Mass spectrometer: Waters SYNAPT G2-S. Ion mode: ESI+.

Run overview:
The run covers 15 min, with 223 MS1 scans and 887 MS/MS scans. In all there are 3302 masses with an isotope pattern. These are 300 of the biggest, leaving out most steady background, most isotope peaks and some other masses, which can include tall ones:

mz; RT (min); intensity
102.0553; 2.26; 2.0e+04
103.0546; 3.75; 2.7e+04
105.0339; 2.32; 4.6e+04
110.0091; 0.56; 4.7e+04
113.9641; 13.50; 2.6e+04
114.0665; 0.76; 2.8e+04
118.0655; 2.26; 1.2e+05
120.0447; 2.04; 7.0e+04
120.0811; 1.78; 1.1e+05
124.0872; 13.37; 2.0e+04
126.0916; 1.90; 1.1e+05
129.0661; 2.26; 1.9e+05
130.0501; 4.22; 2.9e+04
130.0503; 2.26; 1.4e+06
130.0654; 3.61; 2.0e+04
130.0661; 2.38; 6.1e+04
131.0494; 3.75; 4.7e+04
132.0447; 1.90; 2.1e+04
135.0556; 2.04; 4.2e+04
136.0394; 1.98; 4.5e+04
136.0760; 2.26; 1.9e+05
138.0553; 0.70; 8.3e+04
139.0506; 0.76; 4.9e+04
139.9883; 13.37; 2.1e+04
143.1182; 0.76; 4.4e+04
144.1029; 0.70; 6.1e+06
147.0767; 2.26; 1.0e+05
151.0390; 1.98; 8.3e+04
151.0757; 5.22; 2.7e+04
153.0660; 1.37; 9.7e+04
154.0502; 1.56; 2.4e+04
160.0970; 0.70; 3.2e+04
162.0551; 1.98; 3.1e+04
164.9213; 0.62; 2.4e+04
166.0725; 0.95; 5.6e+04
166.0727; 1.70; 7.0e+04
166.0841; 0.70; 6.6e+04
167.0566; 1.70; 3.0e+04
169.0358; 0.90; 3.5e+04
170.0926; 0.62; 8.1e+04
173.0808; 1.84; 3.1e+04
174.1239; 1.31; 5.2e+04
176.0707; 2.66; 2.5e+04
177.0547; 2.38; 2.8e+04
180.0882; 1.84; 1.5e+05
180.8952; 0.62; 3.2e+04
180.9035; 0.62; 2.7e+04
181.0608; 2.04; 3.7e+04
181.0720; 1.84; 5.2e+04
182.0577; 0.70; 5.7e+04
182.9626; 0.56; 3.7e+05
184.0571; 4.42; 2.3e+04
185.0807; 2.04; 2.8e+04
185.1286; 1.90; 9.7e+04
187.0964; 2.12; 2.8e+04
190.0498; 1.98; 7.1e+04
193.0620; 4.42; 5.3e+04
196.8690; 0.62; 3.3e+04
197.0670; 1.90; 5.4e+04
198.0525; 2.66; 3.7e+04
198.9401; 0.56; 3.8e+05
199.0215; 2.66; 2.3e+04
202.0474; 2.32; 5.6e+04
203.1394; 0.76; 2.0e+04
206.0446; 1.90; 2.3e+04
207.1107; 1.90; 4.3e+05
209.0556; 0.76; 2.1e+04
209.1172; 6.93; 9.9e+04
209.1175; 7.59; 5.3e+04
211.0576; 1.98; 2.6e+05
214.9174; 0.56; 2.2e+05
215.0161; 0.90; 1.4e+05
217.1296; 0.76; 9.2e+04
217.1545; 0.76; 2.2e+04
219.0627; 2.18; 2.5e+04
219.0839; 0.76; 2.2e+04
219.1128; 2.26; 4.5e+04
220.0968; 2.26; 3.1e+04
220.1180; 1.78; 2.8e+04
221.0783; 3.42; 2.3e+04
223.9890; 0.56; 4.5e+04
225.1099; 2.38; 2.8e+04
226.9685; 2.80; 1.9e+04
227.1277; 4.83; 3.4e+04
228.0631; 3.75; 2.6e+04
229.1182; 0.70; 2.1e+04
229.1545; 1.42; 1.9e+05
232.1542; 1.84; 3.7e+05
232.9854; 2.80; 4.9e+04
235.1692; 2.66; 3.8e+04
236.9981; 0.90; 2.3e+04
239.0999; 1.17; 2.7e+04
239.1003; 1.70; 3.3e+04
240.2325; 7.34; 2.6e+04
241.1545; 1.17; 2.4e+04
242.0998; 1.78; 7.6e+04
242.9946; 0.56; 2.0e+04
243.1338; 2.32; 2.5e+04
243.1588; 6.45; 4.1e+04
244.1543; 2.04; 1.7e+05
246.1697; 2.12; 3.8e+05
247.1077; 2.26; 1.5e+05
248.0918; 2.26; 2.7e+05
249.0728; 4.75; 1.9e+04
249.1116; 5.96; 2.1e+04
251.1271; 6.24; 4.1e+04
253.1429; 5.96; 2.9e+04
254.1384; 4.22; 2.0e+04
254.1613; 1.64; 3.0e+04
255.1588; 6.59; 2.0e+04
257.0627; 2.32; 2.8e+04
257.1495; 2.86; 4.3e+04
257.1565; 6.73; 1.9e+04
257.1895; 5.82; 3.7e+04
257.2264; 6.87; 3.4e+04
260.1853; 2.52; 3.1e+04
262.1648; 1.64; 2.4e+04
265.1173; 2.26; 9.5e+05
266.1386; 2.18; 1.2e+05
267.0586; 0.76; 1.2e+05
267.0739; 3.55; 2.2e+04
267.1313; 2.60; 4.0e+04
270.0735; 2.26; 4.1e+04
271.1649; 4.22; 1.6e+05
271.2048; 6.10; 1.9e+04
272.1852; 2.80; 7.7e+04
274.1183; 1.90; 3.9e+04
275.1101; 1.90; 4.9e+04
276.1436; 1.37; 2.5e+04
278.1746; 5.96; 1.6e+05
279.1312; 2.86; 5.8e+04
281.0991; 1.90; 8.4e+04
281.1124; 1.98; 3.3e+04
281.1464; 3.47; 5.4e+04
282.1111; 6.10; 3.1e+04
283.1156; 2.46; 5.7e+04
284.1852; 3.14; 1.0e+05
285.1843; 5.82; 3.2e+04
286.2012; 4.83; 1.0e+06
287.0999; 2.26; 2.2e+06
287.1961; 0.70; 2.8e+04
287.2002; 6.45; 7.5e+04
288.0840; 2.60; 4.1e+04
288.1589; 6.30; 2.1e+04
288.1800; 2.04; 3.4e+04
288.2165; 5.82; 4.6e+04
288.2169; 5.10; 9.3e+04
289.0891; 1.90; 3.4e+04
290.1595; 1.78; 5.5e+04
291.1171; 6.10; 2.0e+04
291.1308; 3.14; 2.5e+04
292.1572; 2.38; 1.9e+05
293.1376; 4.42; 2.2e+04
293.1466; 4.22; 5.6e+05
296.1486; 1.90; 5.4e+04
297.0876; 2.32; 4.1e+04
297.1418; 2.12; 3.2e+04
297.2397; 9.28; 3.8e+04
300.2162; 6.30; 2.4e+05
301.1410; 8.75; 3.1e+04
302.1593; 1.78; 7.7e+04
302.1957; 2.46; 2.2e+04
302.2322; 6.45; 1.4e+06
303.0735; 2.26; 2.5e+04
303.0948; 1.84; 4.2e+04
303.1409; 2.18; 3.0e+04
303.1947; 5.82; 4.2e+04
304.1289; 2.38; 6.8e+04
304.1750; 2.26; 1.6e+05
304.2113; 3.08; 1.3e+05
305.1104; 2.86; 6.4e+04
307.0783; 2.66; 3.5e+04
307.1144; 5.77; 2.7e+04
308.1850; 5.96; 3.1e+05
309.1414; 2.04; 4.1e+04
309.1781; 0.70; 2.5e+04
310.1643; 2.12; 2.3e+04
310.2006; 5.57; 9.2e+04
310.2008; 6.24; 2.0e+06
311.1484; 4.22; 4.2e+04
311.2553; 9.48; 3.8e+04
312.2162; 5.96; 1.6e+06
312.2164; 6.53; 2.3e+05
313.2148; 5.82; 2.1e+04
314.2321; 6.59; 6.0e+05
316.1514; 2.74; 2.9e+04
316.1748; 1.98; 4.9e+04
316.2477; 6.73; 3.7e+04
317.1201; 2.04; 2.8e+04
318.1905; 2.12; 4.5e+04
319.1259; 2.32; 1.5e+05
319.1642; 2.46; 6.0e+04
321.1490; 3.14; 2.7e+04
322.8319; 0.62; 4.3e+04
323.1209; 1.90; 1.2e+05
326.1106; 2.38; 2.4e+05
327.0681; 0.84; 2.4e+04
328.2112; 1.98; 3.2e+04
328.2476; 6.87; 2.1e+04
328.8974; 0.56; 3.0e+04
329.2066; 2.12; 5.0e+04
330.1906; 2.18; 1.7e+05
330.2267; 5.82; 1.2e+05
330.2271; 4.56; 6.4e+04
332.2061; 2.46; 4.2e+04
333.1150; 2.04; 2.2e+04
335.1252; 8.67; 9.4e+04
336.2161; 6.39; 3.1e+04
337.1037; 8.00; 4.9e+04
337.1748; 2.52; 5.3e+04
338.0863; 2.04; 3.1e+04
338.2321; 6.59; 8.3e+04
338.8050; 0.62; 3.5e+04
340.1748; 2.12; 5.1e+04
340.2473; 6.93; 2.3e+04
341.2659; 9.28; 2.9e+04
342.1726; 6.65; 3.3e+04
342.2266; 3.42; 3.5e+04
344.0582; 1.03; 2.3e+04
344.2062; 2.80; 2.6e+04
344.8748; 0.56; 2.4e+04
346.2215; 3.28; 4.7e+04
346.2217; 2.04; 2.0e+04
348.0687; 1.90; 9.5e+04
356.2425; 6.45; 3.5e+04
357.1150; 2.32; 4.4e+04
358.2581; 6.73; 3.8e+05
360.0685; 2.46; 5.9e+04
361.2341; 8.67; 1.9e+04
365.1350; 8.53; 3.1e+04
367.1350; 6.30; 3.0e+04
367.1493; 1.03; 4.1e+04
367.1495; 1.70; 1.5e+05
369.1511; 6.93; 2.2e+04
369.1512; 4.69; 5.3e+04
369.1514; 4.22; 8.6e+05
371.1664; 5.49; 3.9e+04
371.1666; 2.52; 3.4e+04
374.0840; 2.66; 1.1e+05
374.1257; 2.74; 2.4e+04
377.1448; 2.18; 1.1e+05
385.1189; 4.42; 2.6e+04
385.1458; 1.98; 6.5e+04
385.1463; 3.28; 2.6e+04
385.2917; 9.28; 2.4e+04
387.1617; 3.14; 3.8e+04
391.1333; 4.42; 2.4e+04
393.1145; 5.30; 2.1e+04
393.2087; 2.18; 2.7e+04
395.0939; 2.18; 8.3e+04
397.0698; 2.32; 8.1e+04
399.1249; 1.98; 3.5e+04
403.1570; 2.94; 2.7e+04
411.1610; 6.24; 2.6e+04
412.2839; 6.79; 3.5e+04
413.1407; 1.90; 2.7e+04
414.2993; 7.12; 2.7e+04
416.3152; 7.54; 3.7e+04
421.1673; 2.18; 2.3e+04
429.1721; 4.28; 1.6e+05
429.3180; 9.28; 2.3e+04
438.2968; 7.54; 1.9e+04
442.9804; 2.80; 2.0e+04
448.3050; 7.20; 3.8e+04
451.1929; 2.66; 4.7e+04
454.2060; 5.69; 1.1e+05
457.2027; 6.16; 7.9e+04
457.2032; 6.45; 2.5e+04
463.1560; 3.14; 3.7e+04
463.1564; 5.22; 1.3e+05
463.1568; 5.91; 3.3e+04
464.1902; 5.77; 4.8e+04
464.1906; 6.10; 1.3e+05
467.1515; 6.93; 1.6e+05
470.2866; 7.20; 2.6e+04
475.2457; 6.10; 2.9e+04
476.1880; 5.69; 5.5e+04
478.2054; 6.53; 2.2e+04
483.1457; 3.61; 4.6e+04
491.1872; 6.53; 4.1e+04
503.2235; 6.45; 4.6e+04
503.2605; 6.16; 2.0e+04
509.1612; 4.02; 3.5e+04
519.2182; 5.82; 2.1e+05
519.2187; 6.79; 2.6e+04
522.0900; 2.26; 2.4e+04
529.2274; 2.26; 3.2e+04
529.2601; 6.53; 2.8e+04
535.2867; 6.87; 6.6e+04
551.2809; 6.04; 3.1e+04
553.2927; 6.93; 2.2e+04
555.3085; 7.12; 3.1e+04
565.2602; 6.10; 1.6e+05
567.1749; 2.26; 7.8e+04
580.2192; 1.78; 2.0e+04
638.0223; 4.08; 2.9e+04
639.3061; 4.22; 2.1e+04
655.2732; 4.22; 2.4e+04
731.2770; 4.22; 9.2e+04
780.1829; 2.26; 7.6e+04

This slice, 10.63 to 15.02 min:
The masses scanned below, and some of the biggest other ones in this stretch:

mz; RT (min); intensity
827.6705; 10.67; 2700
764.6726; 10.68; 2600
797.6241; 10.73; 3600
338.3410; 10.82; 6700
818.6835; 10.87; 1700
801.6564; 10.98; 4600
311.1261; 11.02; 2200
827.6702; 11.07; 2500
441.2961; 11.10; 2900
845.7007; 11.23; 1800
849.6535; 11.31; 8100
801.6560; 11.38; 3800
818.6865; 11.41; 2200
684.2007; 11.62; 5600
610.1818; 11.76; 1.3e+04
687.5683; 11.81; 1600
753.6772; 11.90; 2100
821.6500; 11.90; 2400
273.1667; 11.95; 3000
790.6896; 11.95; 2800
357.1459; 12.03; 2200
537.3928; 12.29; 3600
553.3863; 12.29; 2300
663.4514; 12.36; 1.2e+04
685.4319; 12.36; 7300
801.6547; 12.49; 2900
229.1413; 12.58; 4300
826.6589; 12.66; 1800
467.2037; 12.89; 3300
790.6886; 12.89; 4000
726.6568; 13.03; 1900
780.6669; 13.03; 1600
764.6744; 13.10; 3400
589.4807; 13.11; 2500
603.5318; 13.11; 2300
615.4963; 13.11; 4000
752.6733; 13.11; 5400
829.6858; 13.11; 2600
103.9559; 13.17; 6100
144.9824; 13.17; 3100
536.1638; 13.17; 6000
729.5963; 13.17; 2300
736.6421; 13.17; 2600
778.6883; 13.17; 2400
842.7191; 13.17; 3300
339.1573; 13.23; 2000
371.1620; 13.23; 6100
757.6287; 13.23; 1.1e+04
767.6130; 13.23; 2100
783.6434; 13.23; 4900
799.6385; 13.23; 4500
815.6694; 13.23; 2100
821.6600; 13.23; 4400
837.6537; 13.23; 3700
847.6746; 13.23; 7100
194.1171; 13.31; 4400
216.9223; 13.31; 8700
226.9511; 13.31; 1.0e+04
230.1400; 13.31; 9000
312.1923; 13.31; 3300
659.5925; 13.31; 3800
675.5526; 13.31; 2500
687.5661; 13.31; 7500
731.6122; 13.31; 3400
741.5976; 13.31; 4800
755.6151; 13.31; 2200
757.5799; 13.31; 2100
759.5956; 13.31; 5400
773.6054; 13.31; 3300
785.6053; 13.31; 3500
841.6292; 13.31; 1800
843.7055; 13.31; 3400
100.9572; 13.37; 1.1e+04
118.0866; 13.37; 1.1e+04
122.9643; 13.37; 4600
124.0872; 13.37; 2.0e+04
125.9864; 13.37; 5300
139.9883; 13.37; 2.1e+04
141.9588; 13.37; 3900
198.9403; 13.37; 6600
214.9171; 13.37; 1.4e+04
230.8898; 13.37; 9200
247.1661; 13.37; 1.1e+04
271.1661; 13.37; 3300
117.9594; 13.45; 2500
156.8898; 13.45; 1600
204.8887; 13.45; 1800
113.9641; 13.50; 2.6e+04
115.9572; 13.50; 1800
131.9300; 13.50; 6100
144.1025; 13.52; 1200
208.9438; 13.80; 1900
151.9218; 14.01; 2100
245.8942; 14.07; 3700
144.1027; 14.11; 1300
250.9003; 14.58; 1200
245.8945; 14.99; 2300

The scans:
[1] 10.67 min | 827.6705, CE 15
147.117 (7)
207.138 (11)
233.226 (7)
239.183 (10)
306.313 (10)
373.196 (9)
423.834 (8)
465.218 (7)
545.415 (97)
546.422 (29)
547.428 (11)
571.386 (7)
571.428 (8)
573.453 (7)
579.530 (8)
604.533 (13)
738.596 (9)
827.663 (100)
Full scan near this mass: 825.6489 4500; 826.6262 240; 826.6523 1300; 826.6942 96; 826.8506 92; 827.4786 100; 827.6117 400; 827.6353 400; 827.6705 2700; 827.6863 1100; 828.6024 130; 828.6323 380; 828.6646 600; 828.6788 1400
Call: Low-mass fragments fit 147.117 C11H15+. No formula scored well. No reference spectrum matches. The spectrum may be mixed.

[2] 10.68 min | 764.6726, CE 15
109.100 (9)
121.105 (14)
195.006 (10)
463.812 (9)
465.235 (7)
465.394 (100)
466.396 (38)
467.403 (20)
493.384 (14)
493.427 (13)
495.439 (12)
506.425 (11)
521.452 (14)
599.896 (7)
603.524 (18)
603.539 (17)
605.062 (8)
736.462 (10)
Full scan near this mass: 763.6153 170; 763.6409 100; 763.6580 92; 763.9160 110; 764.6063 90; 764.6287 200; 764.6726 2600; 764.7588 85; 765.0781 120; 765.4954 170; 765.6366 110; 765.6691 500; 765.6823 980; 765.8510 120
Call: [M+NH4]+ of TG 44:2, C47H86O6 (rule-based lipid annotation).
Peak assignments:
603.539 C39H71O4+ (loss of C8H19NO2)
521.452 C33H61O4+
506.425 C31H56NO4+
495.439 C31H59O4+
493.427 C31H57O4+
465.394 C29H53O4+
109.100 C8H13+

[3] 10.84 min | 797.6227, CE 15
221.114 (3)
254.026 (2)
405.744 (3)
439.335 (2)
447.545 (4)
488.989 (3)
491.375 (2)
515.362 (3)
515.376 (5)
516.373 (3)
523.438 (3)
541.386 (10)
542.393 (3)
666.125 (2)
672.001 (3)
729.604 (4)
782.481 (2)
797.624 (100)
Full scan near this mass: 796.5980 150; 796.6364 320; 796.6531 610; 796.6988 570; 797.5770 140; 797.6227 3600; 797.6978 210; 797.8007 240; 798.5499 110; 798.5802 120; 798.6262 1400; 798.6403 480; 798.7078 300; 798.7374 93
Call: No formula scored well. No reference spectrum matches.

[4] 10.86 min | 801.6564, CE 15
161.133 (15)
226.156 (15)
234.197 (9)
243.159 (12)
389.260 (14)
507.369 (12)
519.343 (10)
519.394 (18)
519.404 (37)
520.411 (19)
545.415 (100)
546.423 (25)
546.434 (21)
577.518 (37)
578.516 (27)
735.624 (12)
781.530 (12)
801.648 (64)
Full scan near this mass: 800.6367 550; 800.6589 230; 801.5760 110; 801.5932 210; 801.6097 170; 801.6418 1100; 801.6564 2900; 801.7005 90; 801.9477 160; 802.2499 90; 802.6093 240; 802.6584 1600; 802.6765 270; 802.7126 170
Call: Low-mass fragments fit 161.133 C12H17+. No formula scored well. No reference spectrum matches.

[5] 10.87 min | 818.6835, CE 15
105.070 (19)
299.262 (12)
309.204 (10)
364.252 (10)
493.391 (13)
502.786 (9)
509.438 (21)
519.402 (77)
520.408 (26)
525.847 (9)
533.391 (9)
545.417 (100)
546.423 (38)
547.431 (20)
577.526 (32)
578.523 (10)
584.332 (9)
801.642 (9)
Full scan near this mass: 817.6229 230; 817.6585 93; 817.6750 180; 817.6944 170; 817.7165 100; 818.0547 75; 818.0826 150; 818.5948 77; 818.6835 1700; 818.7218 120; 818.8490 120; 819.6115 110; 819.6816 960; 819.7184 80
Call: Low-mass fragments fit 105.070 C8H9+. No formula scored well. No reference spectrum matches.

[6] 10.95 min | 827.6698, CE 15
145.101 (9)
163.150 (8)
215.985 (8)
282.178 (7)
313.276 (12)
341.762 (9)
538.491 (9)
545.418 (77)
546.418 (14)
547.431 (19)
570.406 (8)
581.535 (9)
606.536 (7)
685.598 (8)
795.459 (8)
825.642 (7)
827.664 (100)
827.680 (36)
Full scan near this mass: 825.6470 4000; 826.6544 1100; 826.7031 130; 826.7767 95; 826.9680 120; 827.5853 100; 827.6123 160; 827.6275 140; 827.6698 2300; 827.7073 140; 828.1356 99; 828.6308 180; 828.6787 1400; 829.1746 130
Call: Low-mass fragments fit 163.150 C12H19+, 145.101 C11H13+. No formula scored well. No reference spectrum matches.

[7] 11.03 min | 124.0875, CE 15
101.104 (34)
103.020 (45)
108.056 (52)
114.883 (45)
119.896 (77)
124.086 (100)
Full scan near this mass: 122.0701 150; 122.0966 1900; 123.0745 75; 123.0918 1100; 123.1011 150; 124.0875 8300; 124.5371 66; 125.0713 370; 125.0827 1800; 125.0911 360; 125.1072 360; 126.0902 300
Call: Ion formula probably C6H10N3+. A better scan would help confirm this. Much of the strong signal is not assigned to this ion.

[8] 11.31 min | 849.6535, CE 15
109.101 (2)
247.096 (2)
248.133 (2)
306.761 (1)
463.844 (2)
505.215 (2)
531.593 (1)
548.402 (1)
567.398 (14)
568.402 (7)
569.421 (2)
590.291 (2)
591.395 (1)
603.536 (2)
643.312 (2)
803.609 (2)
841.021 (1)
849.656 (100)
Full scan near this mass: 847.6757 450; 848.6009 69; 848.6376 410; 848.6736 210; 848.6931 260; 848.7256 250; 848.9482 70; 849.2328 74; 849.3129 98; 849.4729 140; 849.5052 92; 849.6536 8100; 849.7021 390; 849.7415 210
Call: Mass differences fit C2H6O to 803.609. Low-mass fragments fit 109.101 C8H13+. No formula scored well. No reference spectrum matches.

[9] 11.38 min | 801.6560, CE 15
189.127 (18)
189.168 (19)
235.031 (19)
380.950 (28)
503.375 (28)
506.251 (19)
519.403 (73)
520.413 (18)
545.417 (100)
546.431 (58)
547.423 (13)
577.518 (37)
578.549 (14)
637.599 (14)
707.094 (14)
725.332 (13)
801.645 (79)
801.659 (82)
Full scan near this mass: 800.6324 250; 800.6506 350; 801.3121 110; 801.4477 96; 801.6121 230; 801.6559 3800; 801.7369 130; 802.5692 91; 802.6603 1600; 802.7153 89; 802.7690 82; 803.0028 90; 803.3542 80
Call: No formula scored well. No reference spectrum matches.

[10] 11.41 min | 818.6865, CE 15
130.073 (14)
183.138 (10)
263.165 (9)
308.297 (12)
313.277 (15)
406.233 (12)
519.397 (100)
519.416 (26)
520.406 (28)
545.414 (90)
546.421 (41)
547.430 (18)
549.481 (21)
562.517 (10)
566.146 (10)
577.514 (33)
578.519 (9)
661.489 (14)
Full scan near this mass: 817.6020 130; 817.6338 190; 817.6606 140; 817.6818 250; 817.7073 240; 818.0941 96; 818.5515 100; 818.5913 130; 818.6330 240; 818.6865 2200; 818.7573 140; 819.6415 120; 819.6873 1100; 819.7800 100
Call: Ion formula probably C50H92NO7+. The call may need more than this one scan. Much of the strong signal is not assigned to this ion.

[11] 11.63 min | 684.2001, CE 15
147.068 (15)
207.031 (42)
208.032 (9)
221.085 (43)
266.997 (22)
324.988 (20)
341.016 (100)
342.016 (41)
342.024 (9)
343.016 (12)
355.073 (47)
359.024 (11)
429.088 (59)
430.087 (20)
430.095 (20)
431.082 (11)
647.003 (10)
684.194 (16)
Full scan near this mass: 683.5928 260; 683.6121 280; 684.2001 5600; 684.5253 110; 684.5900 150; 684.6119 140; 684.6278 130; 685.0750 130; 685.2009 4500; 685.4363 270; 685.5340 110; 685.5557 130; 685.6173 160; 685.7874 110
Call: Likely siloxane background ion. A better scan would help confirm this. Confidence 0.93.

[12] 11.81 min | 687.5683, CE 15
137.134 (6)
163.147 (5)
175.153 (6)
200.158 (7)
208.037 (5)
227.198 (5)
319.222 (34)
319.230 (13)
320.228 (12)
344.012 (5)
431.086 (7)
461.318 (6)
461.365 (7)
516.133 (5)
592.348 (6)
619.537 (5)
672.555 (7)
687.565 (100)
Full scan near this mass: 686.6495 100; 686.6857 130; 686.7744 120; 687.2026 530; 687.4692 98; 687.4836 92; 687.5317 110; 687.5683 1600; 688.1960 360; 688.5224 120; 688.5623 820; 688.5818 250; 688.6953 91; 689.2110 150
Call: Low-mass fragments fit 137.134 C10H17+. No formula scored well. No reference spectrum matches. The spectrum may be mixed.

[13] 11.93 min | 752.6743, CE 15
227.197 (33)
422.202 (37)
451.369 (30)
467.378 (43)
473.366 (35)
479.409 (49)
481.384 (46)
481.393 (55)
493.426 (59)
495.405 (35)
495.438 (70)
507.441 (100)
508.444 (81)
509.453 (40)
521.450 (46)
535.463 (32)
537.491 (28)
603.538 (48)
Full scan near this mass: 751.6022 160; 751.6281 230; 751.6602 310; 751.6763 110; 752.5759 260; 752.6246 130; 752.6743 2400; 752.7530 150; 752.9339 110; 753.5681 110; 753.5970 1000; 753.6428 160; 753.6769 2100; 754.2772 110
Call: Ion formula probably C46H90NO6+.

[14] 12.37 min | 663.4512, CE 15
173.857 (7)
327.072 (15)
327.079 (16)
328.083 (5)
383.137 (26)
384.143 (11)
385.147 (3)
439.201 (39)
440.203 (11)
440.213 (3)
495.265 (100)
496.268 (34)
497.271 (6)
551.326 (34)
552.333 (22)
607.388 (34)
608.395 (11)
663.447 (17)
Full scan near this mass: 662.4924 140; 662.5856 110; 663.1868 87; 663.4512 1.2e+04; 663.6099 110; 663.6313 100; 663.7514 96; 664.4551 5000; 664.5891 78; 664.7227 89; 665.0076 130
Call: Tris(2,4-di-tert-butylphenyl)phosphate, C42H63O4P, [M+H]+, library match (level 2). SMILES CC(C)(C)c1ccc(OP(=O)(Oc2ccc(C(C)(C)C)cc2C(C)(C)C)Oc2ccc(C(C)(C)C)cc2C(C)(C)C)c(C(C)(C)C)c1. Compound class: Organic phosphoric acids and derivatives.
Peak assignments:
663.447 C42H64O4P+ (precursor)
607.388 C38H56O4P+ (loss of C4H8)
551.326 C34H48O4P+ (loss of C8H16)
495.265 C30H40O4P+ (loss of C12H24)
439.201 C26H32O4P+

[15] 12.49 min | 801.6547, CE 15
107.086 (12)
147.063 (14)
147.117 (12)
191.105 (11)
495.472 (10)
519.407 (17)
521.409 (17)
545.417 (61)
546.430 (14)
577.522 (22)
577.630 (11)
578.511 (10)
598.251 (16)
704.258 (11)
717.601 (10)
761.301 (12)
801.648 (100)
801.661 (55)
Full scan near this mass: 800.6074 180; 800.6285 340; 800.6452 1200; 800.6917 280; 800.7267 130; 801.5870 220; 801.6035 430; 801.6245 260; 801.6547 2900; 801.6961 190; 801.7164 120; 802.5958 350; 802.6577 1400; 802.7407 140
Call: Low-mass fragments fit 147.117 C11H15+, 107.086 C8H11+. No formula scored well. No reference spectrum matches.

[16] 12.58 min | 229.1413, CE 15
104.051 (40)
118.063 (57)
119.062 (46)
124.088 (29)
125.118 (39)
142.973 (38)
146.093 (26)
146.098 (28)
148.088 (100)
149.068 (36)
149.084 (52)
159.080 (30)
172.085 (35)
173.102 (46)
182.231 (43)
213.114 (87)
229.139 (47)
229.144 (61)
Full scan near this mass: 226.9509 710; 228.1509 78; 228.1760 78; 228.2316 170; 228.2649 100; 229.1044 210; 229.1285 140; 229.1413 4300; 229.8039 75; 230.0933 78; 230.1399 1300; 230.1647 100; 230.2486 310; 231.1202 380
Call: Low-mass fragments fit 173.102 C6H13N4O2+. No formula scored well. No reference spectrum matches.

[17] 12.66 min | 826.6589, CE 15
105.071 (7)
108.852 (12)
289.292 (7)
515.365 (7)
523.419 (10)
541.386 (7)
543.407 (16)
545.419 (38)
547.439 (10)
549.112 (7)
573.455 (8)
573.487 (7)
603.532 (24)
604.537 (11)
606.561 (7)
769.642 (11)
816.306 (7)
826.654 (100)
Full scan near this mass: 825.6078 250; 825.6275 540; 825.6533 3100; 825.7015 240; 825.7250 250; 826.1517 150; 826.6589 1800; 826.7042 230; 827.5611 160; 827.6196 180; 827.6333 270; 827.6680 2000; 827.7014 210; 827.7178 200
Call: Low-mass fragments fit 105.071 C8H9+. No formula scored well. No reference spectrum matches. The spectrum may be mixed.

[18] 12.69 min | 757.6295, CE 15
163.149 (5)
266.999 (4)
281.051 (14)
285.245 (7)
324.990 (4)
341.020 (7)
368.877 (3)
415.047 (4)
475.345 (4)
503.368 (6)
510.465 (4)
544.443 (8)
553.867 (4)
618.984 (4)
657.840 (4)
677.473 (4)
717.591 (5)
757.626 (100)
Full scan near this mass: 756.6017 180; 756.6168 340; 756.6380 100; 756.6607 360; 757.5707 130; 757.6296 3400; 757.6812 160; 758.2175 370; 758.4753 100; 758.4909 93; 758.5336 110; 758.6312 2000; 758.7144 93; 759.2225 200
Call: Ion formula probably C46H86NaO6+. Another ion of the same compound would help confirm this.

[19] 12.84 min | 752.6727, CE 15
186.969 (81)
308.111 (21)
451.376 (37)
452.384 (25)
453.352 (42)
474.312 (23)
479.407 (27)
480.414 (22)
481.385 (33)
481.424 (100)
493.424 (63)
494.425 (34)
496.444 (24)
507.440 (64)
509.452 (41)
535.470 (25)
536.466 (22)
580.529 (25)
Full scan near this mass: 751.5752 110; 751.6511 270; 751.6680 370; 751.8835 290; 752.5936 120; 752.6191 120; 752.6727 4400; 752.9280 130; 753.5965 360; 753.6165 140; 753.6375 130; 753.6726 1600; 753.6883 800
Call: Ion formula probably C46H90NO6+. Confidence 0.77. Likely class: Glycerolipids.
Peak assignments:
580.529 C36H70NO4+ (loss of C10H20O2)
536.466 C33H62NO4+
535.470 C34H63O4+
507.440 C32H59O4+
494.425 C30H56NO4+
493.424 C31H57O4+
481.424 C30H57O4+
481.385 C29H53O5+
479.407 C30H55O4+
451.376 C28H51O4+

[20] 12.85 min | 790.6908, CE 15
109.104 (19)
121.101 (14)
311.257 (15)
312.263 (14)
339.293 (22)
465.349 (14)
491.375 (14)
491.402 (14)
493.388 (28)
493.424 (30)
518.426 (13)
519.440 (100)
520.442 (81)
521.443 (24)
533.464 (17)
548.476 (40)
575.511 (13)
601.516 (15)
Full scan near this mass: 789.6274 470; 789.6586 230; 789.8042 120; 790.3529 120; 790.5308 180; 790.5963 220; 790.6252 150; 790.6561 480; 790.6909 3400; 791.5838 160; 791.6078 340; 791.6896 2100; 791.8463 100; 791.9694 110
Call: Composition C49H92NO6+; not identified further. Confidence 0.94. Likely class: Glycerolipids.
Peak assignments:
601.516 C39H69O4+ (loss of C10H23NO2)
519.440 C33H59O4+
493.424 C31H57O4+
493.388 C30H53O5+
491.375 C30H51O5+
311.257 C19H35O3+
121.101 C9H13+

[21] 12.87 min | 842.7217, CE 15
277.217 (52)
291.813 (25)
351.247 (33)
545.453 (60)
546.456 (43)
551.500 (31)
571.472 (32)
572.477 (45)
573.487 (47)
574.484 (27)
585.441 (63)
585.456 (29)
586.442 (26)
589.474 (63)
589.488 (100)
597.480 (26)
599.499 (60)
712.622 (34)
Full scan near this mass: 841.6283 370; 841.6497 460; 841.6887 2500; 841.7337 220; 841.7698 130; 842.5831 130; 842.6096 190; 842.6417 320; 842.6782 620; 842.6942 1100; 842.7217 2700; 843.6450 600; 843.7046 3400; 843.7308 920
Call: Ion formula probably C53H96NO6+. Confidence 0.74. Likely class: Glycerolipids. The spectrum may be mixed.
Peak assignments:
712.622 C46H82NO4+ (loss of C7H14O2)
589.488 C37H65O5+
585.456 C37H61O5+
574.484 C36H64NO4+
573.487 C37H65O4+
571.472 C37H63O4+
551.500 C35H67O4+
546.456 C34H60NO4+
545.453 C35H61O4+
277.217 C18H29O2+

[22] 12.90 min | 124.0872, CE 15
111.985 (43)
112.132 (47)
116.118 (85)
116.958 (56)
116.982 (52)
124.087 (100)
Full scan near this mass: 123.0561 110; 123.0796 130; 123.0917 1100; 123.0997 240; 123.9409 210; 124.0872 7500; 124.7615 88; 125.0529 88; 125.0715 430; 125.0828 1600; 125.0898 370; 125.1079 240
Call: Ion formula probably C6H10N3+. A better scan would help confirm this. Much of the strong signal is not assigned to this ion.

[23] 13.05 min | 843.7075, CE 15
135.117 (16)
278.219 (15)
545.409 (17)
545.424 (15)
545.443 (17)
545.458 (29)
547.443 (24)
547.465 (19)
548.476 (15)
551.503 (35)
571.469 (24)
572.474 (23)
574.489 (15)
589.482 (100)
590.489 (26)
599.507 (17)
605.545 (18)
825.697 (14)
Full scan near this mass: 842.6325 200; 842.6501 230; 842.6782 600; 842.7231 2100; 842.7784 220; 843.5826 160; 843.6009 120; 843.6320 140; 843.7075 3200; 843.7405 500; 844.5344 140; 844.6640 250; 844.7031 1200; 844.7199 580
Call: Mass differences fit H2O to 825.697. Low-mass fragments fit 135.117 C10H15+. No formula scored well. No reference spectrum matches.

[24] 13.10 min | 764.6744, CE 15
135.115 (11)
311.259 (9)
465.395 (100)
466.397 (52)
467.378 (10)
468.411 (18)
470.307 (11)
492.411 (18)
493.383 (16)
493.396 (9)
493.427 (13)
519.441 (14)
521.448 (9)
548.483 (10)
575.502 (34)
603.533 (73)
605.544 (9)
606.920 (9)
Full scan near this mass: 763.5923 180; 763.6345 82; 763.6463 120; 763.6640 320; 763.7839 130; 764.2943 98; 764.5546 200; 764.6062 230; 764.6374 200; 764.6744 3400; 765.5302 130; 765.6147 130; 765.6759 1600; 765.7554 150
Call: Lipid: TG 44:2 (C47H86O6, [M+NH4]+). Only the total of carbons and double bonds is known.
Peak assignments:
603.533 C39H71O4+ (loss of C8H19NO2)
575.502 C37H67O4+ (loss of C10H23NO2)
519.441 C33H59O4+
493.427 C31H57O4+
465.395 C29H53O4+
311.259 C19H35O3+

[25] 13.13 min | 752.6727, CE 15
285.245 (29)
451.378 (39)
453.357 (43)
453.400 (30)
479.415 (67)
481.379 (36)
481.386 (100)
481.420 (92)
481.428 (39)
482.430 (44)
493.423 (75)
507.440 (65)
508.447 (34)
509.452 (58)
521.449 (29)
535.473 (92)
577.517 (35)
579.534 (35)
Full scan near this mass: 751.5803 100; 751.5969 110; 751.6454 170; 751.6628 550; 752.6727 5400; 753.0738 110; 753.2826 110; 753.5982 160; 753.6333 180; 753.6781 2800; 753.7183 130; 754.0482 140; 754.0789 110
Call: Ion formula probably C46H90NO6+. Confidence 0.74. Likely class: Glycerolipids.
Peak assignments:
579.534 C37H71O4+ (loss of C9H19NO2)
577.517 C37H69O4+ (loss of C9H21NO2)
535.473 C34H63O4+
507.440 C32H59O4+
493.423 C31H57O4+
481.428 C30H57O4+
481.386 C29H53O5+
453.357 C27H49O5+
451.378 C28H51O4+

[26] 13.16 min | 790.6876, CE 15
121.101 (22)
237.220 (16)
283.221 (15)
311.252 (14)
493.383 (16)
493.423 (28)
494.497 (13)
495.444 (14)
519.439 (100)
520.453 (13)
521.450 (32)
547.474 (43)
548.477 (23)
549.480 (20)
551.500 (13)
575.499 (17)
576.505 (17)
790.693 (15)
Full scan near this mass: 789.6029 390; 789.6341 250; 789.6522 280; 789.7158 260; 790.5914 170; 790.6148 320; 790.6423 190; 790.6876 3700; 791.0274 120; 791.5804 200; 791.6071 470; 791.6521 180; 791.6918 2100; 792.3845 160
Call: Level 3: TG 46:3 | C49H88O6 | [M+NH4]+.
Peak assignments:
790.693 C49H92NO6+ (precursor)
575.499 C37H67O4+
551.500 C35H67O4+
547.474 C35H63O4+
519.439 C33H59O4+
495.444 C31H59O4+
494.497 C32H64NO2+
493.423 C31H57O4+
237.220 C16H29O+
121.101 C9H13+

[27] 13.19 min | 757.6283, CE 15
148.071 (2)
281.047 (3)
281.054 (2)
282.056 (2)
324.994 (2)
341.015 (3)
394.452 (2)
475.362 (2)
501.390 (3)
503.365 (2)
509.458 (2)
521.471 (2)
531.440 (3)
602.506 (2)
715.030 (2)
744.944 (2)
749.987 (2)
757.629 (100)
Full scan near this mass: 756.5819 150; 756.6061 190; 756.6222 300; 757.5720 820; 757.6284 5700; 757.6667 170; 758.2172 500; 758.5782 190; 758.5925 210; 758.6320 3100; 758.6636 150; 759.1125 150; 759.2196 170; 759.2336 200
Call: Ion formula probably C46H86NaO6+. Another ion of the same compound would help confirm this.

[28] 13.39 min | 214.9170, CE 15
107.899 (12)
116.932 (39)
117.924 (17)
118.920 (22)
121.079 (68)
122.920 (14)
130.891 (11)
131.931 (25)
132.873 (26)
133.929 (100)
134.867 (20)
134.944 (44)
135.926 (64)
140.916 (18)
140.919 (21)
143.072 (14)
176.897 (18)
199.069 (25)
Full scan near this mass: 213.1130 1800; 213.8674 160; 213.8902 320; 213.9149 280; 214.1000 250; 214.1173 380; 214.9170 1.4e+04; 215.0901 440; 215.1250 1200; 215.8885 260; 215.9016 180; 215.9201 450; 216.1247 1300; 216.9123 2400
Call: Likely inorganic or metal-containing ion. A better scan would help confirm this. Confidence 0.78.

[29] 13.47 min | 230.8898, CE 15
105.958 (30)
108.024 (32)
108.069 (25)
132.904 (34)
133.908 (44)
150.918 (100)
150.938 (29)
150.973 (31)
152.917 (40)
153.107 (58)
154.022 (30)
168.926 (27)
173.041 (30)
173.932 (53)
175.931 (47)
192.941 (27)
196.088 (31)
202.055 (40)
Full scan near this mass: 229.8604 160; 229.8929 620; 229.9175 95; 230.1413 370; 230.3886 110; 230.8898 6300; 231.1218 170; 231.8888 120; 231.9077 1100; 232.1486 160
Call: No formula scored well. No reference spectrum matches.

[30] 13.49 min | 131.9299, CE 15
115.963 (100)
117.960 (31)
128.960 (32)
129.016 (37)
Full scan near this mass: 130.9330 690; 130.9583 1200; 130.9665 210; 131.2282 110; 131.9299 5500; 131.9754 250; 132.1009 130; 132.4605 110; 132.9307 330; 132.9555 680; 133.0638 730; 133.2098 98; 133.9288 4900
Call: Likely inorganic or metal-containing ion. A better scan would help confirm this. Confidence 0.78.

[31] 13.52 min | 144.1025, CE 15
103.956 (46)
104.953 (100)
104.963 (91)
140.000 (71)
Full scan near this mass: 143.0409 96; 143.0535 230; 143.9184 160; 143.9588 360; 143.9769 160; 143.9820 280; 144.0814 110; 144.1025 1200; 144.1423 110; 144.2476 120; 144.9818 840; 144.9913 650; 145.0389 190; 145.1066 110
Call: Ion formula probably C7H14NO2+. A better scan would help confirm this. Much of the strong signal is not assigned to this ion. The spectrum may be mixed.

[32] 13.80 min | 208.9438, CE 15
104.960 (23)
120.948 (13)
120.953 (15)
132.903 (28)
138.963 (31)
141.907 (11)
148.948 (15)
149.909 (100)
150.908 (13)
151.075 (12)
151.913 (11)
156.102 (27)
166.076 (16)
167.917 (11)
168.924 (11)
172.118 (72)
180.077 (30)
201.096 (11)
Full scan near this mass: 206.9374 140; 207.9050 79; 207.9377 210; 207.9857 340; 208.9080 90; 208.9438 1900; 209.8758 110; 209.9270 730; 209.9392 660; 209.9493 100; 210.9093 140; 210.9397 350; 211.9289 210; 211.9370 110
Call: Likely inorganic or metal-containing ion. A better scan would help confirm this. Confidence 0.78.

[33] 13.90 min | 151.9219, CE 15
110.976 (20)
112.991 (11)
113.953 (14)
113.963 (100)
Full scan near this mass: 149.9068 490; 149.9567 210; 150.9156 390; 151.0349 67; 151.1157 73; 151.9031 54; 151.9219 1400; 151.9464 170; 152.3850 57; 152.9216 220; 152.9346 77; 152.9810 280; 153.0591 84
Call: Likely inorganic or metal-containing ion. A better scan would help confirm this. Confidence 0.78.

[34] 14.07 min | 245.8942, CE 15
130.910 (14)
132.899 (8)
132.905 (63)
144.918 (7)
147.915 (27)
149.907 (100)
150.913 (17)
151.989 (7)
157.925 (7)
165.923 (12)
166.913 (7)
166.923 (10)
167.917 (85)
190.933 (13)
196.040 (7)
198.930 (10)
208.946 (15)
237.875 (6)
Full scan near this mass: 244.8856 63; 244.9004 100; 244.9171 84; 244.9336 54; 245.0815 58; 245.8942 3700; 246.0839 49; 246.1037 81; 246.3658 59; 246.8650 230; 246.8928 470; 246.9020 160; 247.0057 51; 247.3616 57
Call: Likely inorganic or metal-containing ion. Confidence 0.80.

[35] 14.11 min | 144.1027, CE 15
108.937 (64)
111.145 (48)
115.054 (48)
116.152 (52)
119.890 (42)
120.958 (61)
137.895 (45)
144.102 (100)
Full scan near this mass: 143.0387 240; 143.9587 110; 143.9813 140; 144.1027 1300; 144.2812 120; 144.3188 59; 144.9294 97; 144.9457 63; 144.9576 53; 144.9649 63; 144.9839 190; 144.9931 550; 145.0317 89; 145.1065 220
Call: Ion formula probably C7H14NO2+. A better scan would help confirm this. Much of the strong signal is not assigned to this ion. The spectrum may be mixed.

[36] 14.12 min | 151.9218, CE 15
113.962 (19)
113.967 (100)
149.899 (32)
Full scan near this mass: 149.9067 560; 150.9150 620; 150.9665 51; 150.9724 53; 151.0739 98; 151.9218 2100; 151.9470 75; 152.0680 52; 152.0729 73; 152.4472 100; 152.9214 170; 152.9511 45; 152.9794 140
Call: Likely inorganic or metal-containing ion. A better scan would help confirm this. Confidence 0.78.

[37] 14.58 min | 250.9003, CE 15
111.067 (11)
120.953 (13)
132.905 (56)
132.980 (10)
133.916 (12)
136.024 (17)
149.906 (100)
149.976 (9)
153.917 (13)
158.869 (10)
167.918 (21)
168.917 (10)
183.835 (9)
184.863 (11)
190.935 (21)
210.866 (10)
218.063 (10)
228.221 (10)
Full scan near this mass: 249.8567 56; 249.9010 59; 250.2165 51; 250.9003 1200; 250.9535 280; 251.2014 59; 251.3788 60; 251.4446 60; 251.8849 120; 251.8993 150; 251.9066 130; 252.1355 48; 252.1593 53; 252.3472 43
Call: Likely inorganic or metal-containing ion. A better scan would help confirm this. Confidence 0.78.

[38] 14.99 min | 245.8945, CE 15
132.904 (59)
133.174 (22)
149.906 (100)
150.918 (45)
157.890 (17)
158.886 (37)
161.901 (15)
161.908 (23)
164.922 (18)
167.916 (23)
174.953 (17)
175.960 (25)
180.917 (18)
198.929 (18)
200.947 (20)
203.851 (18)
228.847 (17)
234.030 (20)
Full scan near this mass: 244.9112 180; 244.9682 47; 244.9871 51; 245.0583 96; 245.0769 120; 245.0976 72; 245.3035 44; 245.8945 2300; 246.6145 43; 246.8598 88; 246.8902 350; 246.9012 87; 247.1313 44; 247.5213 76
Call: Likely inorganic or metal-containing ion. A better scan would help confirm this. Confidence 0.78.

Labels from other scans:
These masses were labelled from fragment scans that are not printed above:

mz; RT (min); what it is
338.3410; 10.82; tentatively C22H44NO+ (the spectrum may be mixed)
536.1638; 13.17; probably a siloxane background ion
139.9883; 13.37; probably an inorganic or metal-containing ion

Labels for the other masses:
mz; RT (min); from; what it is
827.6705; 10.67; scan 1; not assigned
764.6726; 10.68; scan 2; TG 44:2, C47H86O6 [M+NH4]+
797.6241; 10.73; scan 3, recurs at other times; not assigned (perhaps background, or a peak's tail)
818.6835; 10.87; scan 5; not assigned
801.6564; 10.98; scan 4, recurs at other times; not assigned (perhaps background, or a peak's tail)
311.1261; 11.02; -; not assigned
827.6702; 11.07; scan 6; not assigned
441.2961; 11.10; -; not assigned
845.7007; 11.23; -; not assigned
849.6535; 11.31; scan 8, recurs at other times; not assigned (perhaps background, or a peak's tail)
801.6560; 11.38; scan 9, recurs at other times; not assigned (perhaps background, or a peak's tail)
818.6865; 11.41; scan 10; tentatively C50H92NO7+ (the spectrum may be mixed)
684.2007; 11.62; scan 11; probably a siloxane background ion
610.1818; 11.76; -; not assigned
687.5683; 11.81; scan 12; not assigned
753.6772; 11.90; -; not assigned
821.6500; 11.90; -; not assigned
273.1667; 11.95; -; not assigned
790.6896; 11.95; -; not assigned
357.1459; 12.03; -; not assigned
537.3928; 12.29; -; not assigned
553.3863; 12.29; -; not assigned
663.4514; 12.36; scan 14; putatively Tris(2,4-di-tert-butylphenyl)phosphate, C42H63O4P [M+H]+, usually a lab contaminant
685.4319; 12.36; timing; probably [M+Na]+ of the molecule that gives 663.4514 (putatively Tris(2,4-di-tert-butylphenyl)phosphate), usually a lab contaminant
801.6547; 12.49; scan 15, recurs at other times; not assigned (perhaps background, or a peak's tail)
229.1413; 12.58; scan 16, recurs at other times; not assigned (perhaps background, or a peak's tail)
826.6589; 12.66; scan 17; not assigned
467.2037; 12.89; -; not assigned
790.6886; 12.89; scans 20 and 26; TG 46:3, C49H88O6 [M+NH4]+
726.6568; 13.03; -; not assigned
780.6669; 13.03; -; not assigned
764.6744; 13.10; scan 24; TG 44:2, C47H86O6 [M+NH4]+
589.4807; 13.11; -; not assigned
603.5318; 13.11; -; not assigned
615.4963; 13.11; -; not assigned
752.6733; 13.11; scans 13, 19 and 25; tentatively C46H90NO6+
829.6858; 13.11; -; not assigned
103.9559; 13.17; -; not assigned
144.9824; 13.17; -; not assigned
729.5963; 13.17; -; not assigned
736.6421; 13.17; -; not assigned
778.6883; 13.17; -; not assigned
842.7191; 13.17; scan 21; tentatively C53H96NO6+ (the spectrum may be mixed)
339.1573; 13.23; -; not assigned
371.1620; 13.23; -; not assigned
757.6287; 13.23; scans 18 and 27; tentatively C46H86NaO6+
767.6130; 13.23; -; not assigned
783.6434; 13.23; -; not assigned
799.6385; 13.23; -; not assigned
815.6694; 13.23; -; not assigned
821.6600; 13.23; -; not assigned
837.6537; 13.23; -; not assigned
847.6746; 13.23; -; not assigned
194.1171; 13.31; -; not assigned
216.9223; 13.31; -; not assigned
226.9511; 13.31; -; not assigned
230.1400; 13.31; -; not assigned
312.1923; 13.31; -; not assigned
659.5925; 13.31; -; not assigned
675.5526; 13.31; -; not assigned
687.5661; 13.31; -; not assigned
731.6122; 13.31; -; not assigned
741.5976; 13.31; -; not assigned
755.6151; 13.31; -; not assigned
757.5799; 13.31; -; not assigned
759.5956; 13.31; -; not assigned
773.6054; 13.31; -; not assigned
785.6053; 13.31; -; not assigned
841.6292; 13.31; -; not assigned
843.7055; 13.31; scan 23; not assigned
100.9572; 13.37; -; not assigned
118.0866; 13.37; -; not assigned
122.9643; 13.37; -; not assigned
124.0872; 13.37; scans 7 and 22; tentatively C6H10N3+ (the spectrum may be mixed)
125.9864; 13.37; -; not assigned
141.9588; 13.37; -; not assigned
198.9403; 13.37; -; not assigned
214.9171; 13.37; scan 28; probably an inorganic or metal-containing ion
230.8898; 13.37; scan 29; not assigned
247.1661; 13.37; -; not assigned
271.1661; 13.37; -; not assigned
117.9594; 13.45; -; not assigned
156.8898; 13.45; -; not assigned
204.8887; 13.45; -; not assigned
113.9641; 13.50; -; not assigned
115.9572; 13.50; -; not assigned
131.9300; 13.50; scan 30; probably an inorganic or metal-containing ion
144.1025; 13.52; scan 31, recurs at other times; tentatively C7H14NO2+ (the spectrum may be mixed) (perhaps background, or a peak's tail)
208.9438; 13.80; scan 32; probably an inorganic or metal-containing ion
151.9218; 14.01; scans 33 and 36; probably an inorganic or metal-containing ion
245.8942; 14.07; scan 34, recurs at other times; probably an inorganic or metal-containing ion (perhaps background, or a peak's tail)
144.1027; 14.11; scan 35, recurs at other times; tentatively C7H14NO2+ (the spectrum may be mixed) (perhaps background, or a peak's tail)
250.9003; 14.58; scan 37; probably an inorganic or metal-containing ion
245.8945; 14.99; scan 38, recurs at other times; probably an inorganic or metal-containing ion (perhaps background, or a peak's tail)

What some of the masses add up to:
- At 12.36 min, 2 masses probably come from one molecule, putatively Tris(2,4-di-tert-butylphenyl)phosphate (C42H63O4P), usually a lab contaminant: 663.4514 [M+H]+ and 685.4319 [M+Na]+.